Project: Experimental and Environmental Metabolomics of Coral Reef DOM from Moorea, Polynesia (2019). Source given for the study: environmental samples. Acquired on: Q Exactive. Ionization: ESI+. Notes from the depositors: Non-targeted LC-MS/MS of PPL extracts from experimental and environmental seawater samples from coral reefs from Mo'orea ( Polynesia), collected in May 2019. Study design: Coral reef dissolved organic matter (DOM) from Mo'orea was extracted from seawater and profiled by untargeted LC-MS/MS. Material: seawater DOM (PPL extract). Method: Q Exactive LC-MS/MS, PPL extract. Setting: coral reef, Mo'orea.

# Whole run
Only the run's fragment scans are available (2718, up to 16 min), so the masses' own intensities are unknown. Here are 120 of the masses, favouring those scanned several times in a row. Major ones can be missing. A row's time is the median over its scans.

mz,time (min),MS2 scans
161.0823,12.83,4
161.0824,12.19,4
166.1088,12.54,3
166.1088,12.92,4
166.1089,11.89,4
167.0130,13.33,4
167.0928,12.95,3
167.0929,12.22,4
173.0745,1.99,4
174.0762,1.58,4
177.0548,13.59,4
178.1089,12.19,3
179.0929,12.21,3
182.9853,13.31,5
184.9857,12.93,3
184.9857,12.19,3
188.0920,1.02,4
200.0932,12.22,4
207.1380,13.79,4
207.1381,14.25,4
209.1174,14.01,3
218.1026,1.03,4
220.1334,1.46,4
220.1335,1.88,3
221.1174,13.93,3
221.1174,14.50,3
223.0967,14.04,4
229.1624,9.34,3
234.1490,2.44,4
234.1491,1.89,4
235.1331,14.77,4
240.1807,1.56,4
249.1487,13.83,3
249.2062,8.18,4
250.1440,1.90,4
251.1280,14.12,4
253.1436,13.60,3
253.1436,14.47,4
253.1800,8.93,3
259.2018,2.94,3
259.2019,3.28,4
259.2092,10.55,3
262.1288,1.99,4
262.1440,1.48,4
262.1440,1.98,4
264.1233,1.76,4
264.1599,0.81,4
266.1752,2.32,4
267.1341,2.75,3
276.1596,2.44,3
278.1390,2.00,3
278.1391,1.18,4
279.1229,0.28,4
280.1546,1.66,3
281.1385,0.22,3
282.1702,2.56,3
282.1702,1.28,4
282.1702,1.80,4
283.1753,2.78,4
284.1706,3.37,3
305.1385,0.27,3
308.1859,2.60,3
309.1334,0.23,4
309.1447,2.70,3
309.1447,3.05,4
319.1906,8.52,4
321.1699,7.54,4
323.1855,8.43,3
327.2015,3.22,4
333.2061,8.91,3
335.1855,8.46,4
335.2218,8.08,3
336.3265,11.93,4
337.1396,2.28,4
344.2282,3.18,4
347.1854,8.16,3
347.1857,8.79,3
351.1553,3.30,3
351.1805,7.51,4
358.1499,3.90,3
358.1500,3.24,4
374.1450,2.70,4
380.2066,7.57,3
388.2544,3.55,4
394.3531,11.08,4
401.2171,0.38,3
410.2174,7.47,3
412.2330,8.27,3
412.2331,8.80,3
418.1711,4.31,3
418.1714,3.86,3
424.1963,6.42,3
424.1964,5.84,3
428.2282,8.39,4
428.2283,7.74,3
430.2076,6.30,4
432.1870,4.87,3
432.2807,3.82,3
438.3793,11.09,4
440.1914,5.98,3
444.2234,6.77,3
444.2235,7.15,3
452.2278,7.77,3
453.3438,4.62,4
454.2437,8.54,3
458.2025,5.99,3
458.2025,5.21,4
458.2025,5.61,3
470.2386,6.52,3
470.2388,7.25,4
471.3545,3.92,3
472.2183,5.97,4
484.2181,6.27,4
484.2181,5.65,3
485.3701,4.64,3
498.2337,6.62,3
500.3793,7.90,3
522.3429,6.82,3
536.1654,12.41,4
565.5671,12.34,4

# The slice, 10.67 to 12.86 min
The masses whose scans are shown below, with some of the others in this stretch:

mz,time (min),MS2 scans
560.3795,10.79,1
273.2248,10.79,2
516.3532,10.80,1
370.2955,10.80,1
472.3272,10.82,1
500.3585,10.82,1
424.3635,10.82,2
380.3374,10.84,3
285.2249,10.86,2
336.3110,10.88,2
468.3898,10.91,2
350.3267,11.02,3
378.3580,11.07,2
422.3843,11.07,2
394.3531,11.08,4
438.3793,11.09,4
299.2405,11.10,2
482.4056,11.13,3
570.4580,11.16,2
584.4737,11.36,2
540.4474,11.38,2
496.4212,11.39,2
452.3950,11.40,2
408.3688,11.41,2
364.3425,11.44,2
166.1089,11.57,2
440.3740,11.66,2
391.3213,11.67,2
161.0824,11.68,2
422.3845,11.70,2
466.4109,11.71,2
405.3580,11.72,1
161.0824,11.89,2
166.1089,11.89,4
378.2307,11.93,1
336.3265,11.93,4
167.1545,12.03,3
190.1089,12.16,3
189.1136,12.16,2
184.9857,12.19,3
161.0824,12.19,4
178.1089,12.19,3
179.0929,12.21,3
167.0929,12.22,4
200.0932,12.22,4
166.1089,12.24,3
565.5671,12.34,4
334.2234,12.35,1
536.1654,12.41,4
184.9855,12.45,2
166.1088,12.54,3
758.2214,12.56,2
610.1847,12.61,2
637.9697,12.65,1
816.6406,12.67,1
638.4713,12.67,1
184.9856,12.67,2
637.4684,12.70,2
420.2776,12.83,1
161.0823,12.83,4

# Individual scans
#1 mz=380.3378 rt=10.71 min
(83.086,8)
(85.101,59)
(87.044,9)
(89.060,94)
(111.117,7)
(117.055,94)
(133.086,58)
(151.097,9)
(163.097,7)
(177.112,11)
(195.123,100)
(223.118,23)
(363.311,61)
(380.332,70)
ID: Neutral losses: NH3 to 363.311. Fragments with one fitting formula: 163.097 C7H15O4+, 151.097 C6H15O4+, 133.086 C6H13O3+, 117.055 C5H9O3+, 111.117 C8H15+, 89.060 C4H9O2+, 87.044 C4H7O2+, 85.101 C6H13+, 83.086 C6H11+. Commonly read as 133.086 (polyethylene glycol unit), 89.060 (polyethylene glycol unit), though other structures fit.

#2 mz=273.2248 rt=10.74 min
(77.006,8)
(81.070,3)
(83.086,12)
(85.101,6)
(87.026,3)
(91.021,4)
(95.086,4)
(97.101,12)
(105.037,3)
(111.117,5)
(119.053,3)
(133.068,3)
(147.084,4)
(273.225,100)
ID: Likely formula C16H32OS ([M+H]+, ion C16H33OS+). Confidence 0.90.
Assigned peaks: m/z 77.006 C2H5OS+; m/z 81.070 C6H9+; m/z 83.086 C6H11+; m/z 85.101 C6H13+; m/z 87.026 C4H7S+; m/z 91.021 C3H7OS+; m/z 95.086 C7H11+; m/z 97.101 C7H13+; m/z 105.037 C4H9OS+; m/z 111.117 C8H15+; m/z 119.053 C5H11OS+; m/z 133.068 C6H13OS+; m/z 147.084 C7H15OS+; m/z 273.225 C16H33OS+ (precursor)

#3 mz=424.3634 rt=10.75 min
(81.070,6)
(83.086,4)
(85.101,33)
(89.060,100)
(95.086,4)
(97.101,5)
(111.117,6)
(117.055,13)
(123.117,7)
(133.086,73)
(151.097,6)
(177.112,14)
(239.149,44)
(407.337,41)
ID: [M+NH4]+ of C22H46O6; probably Laureth-5, CCCCCCCCCCCCOCCOCCOCCOCCOCCO or a near isomer. Confidence 0.80. Class: Organooxygen compounds.
Assigned peaks: m/z 81.070 C6H9+; m/z 83.086 C6H11+; m/z 85.101 C6H13+; m/z 95.086 C7H11+; m/z 97.101 C7H13+; m/z 111.117 C8H15+; m/z 117.055 C5H9O3+; m/z 123.117 C9H15+; m/z 151.097 C6H15O4+; m/z 239.149 C10H23O6+; m/z 407.337 C22H47O6+ loss of NH3

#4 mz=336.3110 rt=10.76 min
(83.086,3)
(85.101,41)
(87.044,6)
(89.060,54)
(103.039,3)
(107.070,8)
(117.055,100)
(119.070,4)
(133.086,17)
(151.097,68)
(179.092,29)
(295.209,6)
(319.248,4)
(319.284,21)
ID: Tentatively Triethylene Glycol Monododecyl Ether, CCCCCCCCCCCCOCCOCCOCCO or a related isomer (C18H38O4, [M+NH4]+). Confidence 0.68. Class: Organooxygen compounds.
Assigned peaks: m/z 85.101 C6H13+; m/z 87.044 C4H7O2+; m/z 107.070 C4H11O3+; m/z 117.055 C5H9O3+; m/z 151.097 C6H15O4+; m/z 319.284 C18H39O4+ loss of NH3

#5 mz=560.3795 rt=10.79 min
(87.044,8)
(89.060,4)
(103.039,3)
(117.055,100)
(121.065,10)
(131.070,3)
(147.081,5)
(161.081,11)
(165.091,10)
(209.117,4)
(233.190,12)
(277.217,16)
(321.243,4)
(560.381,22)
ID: Likely formula C29H50O9 ([M+NH4]+, ion C29H54NO9+). Confidence 0.99. Class: Benzene and substituted derivatives.
Assigned peaks: m/z 87.044 C4H7O2+; m/z 89.060 C4H9O2+; m/z 117.055 C5H9O3+; m/z 121.065 C8H9O+; m/z 147.081 C10H11O+; m/z 161.081 C7H13O4+; m/z 165.091 C10H13O2+; m/z 209.117 C12H17O3+; m/z 233.190 C16H25O+; m/z 277.217 C18H29O2+; m/z 560.381 C29H54NO9+ (precursor)
Candidates for C29H50O9 [M+NH4]+, with the chance of each: COC(=O)COCCOCCOCCOCCOCCOCCOc1ccc(C(C)(C)CC(C)(C)C)cc1 (in silico): 0.22; CCCCCCCCc1ccc(OCCOCCOCCOCCOCCOCCOCC(=O)OC)cc1: 0.04; something else: 0.74

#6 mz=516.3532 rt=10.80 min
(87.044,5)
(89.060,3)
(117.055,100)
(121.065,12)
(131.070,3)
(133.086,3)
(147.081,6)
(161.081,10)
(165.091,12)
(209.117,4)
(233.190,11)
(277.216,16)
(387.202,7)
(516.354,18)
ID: Likely formula C27H46O8 ([M+NH4]+, ion C27H50NO8+). Confidence 1.00. Class: Benzene and substituted derivatives.
Assigned peaks: m/z 87.044 C4H7O2+; m/z 117.055 C5H9O3+; m/z 121.065 C8H9O+; m/z 147.081 C10H11O+; m/z 161.081 C7H13O4+; m/z 165.091 C10H13O2+; m/z 209.117 C12H17O3+; m/z 233.190 C16H25O+; m/z 277.216 C18H29O2+; m/z 387.202 C19H31O8+; m/z 516.354 C27H50NO8+ (precursor)
Candidates for C27H46O8 [M+NH4]+, with the chance of each: COC(=O)COCCOCCOCCOCCOCCOc1ccc(C(C)(C)CC(C)(C)C)cc1 (in silico): 0.23; something else: 0.77

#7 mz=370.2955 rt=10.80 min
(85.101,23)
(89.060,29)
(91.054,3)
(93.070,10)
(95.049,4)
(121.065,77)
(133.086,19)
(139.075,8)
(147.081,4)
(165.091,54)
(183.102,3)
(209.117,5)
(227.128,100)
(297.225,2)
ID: Likely formula C21H36O4 ([M+NH4]+, ion C21H40NO4+). Confidence 0.99. Class: Phenol ethers.
Assigned peaks: m/z 85.101 C6H13+; m/z 93.070 C7H9+; m/z 95.049 C6H7O+; m/z 121.065 C8H9O+; m/z 139.075 C8H11O2+; m/z 147.081 C10H11O+; m/z 165.091 C10H13O2+; m/z 227.128 C12H19O4+
Candidates for C21H36O4 [M+NH4]+, with the chance of each: CCCCCCC(C)(C)c1ccc(OCCOCCOCCO)cc1: 0.29; something else: 0.71

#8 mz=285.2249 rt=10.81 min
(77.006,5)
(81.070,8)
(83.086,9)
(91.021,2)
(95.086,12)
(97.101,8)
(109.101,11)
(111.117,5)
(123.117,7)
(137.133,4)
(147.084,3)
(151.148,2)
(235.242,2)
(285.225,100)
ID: Likely formula C17H32OS ([M+H]+, ion C17H33OS+). Confidence 0.91.
Assigned peaks: m/z 77.006 C2H5OS+; m/z 81.070 C6H9+; m/z 83.086 C6H11+; m/z 91.021 C3H7OS+; m/z 95.086 C7H11+; m/z 97.101 C7H13+; m/z 109.101 C8H13+; m/z 111.117 C8H15+; m/z 123.117 C9H15+; m/z 137.133 C10H17+; m/z 147.084 C7H15OS+; m/z 151.148 C11H19+; m/z 235.242 C17H31+ loss of H2OS; m/z 285.225 C17H33OS+ (precursor)

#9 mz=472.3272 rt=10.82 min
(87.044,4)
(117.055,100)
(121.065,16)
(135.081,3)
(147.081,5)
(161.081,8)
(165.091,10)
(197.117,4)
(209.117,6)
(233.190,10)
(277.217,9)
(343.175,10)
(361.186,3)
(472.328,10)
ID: Likely formula C25H42O7 ([M+NH4]+, ion C25H46NO7+). Confidence 0.99. Class: Benzene and substituted derivatives.
Assigned peaks: m/z 117.055 C5H9O3+; m/z 121.065 C8H9O+; m/z 147.081 C10H11O+; m/z 161.081 C7H13O4+; m/z 165.091 C10H13O2+; m/z 209.117 C12H17O3+; m/z 233.190 C16H25O+; m/z 277.217 C18H29O2+; m/z 343.175 C17H27O7+; m/z 472.328 C25H46NO7+ (precursor)
Candidates for C25H42O7 [M+NH4]+, with the chance of each: COC(=O)COCCOCCOCCOCCOc1ccc(C(C)(C)CC(C)(C)C)cc1 (in silico): 0.21; CCCCCCCCc1ccc(OCCOCCOCCOCCOCC(=O)OC)cc1: 0.04; something else: 0.75

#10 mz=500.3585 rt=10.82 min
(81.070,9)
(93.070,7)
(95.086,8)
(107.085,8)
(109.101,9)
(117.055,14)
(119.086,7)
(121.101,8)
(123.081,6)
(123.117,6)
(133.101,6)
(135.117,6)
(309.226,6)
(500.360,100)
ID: Composition C27H50NO7+; not identified further. Confidence 0.97.
Assigned peaks: m/z 81.070 C6H9+; m/z 93.070 C7H9+; m/z 95.086 C7H11+; m/z 107.085 C8H11+; m/z 109.101 C8H13+; m/z 117.055 C5H9O3+; m/z 119.086 C9H11+; m/z 121.101 C9H13+; m/z 123.081 C8H11O+; m/z 123.117 C9H15+; m/z 133.101 C10H13+; m/z 135.117 C10H15+; m/z 500.360 C27H50NO7+ (precursor)

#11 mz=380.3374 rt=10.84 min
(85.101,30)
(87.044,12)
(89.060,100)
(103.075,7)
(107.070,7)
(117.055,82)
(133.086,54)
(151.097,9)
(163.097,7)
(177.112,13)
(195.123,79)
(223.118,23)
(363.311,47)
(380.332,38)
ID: Tentatively 3,6,9,12-Tetraoxatetracosan-1-ol, CCCCCCCCCCCCOCCOCCOCCOCCO or a related isomer (C20H42O5, [M+NH4]+). Confidence 0.69. Class: Organooxygen compounds.
Assigned peaks: m/z 85.101 C6H13+; m/z 87.044 C4H7O2+; m/z 103.075 C5H11O2+; m/z 107.070 C4H11O3+; m/z 117.055 C5H9O3+; m/z 151.097 C6H15O4+; m/z 163.097 C7H15O4+; m/z 195.123 C8H19O5+; m/z 363.311 C20H43O5+ loss of NH3

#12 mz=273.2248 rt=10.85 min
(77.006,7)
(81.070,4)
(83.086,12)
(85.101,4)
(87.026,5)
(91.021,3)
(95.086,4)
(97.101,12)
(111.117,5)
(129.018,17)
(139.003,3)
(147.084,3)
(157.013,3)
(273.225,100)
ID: Likely formula C16H32OS ([M+H]+, ion C16H33OS+). This scan alone may not settle the call. Confidence 0.84.
Assigned peaks: m/z 77.006 C2H5OS+; m/z 81.070 C6H9+; m/z 83.086 C6H11+; m/z 85.101 C6H13+; m/z 87.026 C4H7S+; m/z 91.021 C3H7OS+; m/z 95.086 C7H11+; m/z 97.101 C7H13+; m/z 111.117 C8H15+; m/z 147.084 C7H15OS+; m/z 273.225 C16H33OS+ (precursor)

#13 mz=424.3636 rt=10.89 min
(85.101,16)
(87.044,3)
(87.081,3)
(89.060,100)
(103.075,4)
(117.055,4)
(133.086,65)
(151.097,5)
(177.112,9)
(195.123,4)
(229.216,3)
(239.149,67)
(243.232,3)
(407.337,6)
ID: [M+NH4]+ of C22H46O6; probably Laureth-5, CCCCCCCCCCCCOCCOCCOCCOCCOCCO or a near isomer. Confidence 0.80. Class: Organooxygen compounds.
Assigned peaks: m/z 85.101 C6H13+; m/z 151.097 C6H15O4+; m/z 195.123 C8H19O5+; m/z 239.149 C10H23O6+; m/z 407.337 C22H47O6+ loss of NH3

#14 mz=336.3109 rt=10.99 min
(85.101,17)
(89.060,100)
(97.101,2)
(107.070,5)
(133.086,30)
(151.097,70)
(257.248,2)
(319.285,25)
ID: [M+NH4]+ of C18H38O4; probably Triethylene Glycol Monododecyl Ether, CCCCCCCCCCCCOCCOCCOCCO or a near isomer. Confidence 0.72. Class: Organooxygen compounds.
Assigned peaks: m/z 85.101 C6H13+; m/z 107.070 C4H11O3+; m/z 151.097 C6H15O4+; m/z 319.285 C18H39O4+ loss of NH3

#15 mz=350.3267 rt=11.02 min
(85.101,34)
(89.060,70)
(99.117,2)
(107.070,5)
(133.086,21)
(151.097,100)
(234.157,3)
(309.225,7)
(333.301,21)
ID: Tentatively 2-[2-(2-tridecoxyethoxy)ethoxy]ethanol, CCCCCCCCCCCCCOCCOCCOCCO or a related isomer (C19H40O4, [M+NH4]+). Confidence 0.57. Class: Organooxygen compounds.
Assigned peaks: m/z 85.101 C6H13+; m/z 107.070 C4H11O3+; m/z 151.097 C6H15O4+; m/z 333.301 C19H41O4+ loss of NH3

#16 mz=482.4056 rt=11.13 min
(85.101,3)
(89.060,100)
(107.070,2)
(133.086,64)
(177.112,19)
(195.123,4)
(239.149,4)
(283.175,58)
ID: Likely formula C25H52O7 ([M+NH4]+, ion C25H56NO7+). Confidence 0.89. Class: Organooxygen compounds.
Assigned peaks: m/z 283.175 C12H27O7+
Candidates for C25H52O7 [M+NH4]+, with the chance of each: CCCCCCCCCCCCCOCCOCCOCCOCCOCCOCCO: 0.27; CCCCCCCCCCCC(C)OCCOCCOCCOCCOCCOCCO (in silico): 0.08; something else: 0.65

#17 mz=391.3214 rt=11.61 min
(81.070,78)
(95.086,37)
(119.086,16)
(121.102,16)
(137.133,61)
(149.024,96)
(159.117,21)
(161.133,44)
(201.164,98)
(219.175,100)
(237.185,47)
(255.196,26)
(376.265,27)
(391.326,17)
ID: Composition C25H43O3+; not identified further. Confidence 0.97.
Assigned peaks: m/z 81.070 C6H9+; m/z 95.086 C7H11+; m/z 119.086 C9H11+; m/z 121.102 C9H13+; m/z 137.133 C10H17+; m/z 159.117 C12H15+; m/z 161.133 C12H17+; m/z 201.164 C15H21+; m/z 219.175 C15H23O+; m/z 237.185 C15H25O2+; m/z 255.196 C15H27O3+

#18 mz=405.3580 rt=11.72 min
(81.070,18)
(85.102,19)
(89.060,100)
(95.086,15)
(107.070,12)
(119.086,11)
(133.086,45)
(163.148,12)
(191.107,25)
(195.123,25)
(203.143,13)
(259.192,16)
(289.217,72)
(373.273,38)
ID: Likely formula C23H48O5 ([M+H]+, ion C23H49O5+). Confidence 0.81.
Assigned peaks: m/z 81.070 C6H9+; m/z 85.102 C6H13+; m/z 95.086 C7H11+; m/z 107.070 C4H11O3+; m/z 119.086 C9H11+; m/z 163.148 C12H19+; m/z 195.123 C8H19O5+
Candidates for C23H48O5 [M+H]+, with the chance of each: 2-[2-[2-(2-pentadecoxyethoxy)ethoxy]ethoxy]ethanol, CCCCCCCCCCCCCCCOCCOCCOCCOCCO: 0.44; CC(C)CCCC(C)CCCC(C)CCOCCOCCOCCOCCO: 0.06; something else: 0.50

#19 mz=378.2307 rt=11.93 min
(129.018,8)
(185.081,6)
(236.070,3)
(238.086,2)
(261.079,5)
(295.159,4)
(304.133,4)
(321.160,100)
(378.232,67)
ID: Fragments with one fitting formula: 129.018 C5H5O4+. Tentative formulas, best first: C18H36NO5S+, score 0.20.

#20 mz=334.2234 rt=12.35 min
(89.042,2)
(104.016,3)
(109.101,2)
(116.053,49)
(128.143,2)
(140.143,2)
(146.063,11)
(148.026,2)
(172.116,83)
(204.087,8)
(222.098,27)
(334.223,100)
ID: Tentative formulas, best first: C17H36NOS2+, score 0.29.

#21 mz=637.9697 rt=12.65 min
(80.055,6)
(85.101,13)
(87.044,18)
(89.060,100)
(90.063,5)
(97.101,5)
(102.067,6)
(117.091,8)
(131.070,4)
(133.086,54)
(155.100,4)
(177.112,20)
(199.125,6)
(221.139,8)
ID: Fragments with one fitting formula: 133.086 C6H13O3+, 117.091 C6H13O2+, 89.060 C4H9O2+, 87.044 C4H7O2+, 85.101 C6H13+. Commonly read as 133.086 (polyethylene glycol unit), 89.060 (polyethylene glycol unit), though other structures fit.

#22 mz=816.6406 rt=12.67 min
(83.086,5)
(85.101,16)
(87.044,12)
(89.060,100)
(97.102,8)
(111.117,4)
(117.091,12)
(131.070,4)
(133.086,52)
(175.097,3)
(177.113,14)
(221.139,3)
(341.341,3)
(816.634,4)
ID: Likely formula C42H86O13 ([M+NH4]+, ion C42H90NO13+). Confidence 0.97. Class: Organooxygen compounds.
Assigned peaks: m/z 83.086 C6H11+; m/z 85.101 C6H13+; m/z 87.044 C4H7O2+; m/z 89.060 C4H9O2+; m/z 97.102 C7H13+; m/z 117.091 C6H13O2+; m/z 133.086 C6H13O3+; m/z 177.113 C8H17O4+; m/z 816.634 C42H90NO13+ (precursor)

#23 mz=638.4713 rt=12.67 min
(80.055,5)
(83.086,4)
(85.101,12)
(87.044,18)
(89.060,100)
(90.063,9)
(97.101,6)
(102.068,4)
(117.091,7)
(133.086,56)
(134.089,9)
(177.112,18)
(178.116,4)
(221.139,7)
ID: Fragments with one fitting formula: 133.086 C6H13O3+, 117.091 C6H13O2+, 97.101 C7H13+, 89.060 C4H9O2+, 87.044 C4H7O2+, 85.101 C6H13+. Commonly read as 133.086 (polyethylene glycol unit), 89.060 (polyethylene glycol unit), though other structures fit.

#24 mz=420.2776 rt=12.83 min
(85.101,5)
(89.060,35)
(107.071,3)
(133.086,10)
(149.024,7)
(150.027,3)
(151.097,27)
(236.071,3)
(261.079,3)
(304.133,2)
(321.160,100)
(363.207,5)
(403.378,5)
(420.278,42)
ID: Fragments with one fitting formula: 151.097 C6H15O4+, 133.086 C6H13O3+, 89.060 C4H9O2+. Commonly read as 89.060 (polyethylene glycol unit), though other structures fit. Tentative formulas, best first: C21H42NO5S+, score 0.27.

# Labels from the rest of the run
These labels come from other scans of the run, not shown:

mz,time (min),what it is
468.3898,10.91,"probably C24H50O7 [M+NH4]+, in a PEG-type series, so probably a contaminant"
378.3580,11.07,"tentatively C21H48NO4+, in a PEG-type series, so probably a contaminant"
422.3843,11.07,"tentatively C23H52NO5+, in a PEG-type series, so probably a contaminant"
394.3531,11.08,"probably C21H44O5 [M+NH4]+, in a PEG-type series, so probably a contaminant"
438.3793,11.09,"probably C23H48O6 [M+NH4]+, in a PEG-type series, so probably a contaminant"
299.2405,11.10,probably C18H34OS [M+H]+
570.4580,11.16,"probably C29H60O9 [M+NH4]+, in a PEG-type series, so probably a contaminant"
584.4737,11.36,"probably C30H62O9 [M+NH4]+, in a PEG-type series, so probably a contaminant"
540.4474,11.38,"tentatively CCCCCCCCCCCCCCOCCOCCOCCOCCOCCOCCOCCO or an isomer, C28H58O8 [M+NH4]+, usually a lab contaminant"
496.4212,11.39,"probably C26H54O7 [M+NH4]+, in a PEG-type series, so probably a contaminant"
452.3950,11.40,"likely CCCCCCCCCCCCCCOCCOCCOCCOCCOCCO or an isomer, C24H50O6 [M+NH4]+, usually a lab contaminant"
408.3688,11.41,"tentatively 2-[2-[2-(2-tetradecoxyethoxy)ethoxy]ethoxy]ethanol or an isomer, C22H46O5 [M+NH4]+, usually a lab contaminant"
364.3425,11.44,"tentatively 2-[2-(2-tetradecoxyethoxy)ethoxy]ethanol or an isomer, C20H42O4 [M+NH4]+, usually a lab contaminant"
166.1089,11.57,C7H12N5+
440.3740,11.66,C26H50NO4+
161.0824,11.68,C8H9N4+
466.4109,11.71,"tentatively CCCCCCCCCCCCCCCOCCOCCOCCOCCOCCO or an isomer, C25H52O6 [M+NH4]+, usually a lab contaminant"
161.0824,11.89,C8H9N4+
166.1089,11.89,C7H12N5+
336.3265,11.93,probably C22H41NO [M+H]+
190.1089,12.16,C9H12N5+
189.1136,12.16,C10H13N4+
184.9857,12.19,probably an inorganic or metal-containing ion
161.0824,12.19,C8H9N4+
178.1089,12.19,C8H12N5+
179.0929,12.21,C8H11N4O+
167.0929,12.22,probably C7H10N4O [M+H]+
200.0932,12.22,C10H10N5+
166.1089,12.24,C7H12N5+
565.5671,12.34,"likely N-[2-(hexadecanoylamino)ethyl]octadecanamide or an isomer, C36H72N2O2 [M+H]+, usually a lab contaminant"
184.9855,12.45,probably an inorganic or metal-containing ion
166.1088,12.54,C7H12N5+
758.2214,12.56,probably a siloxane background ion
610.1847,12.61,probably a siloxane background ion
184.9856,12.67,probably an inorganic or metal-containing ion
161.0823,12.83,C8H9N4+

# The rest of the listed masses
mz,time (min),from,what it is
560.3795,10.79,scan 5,"probably C29H50O9 [M+NH4]+, in a PEG-type series, so probably a contaminant"
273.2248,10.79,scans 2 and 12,probably C16H32OS [M+H]+
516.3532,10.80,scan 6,"probably C27H46O8 [M+NH4]+, in a PEG-type series, so probably a contaminant"
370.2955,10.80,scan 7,probably C21H36O4 [M+NH4]+
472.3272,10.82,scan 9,"probably C25H42O7 [M+NH4]+, in a PEG-type series, so probably a contaminant"
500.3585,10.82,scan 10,C27H50NO7+
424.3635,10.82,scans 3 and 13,"likely Laureth-5 or an isomer, C22H46O6 [M+NH4]+, usually a lab contaminant"
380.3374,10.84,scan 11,"tentatively 3,6,9,12-Tetraoxatetracosan-1-ol or an isomer, C20H42O5 [M+NH4]+, usually a lab contaminant"
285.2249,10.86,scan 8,probably C17H32OS [M+H]+
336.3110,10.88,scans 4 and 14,"likely Triethylene Glycol Monododecyl Ether or an isomer, C18H38O4 [M+NH4]+, usually a lab contaminant"
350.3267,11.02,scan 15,"tentatively 2-[2-(2-tridecoxyethoxy)ethoxy]ethanol or an isomer, C19H40O4 [M+NH4]+, usually a lab contaminant"
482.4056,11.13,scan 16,"probably C25H52O7 [M+NH4]+, in a PEG-type series, so probably a contaminant"
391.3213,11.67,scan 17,C25H43O3+
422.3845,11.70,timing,probably [M+NH4]+ of the molecule that gives 405.3580 (C23H48O5)
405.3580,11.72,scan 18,probably C23H48O5 [M+H]+
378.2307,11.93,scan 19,unknown
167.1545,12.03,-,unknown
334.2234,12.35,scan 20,unknown
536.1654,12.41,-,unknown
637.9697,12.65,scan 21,unknown
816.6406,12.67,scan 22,probably C42H86O13 [M+NH4]+
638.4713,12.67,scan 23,unknown
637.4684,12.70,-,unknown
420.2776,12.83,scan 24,unknown

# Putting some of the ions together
- At 11.72 min, 2 masses probably come from one molecule, C23H48O5: 405.3580 [M+H]+ and 422.3845 [M+NH4]+.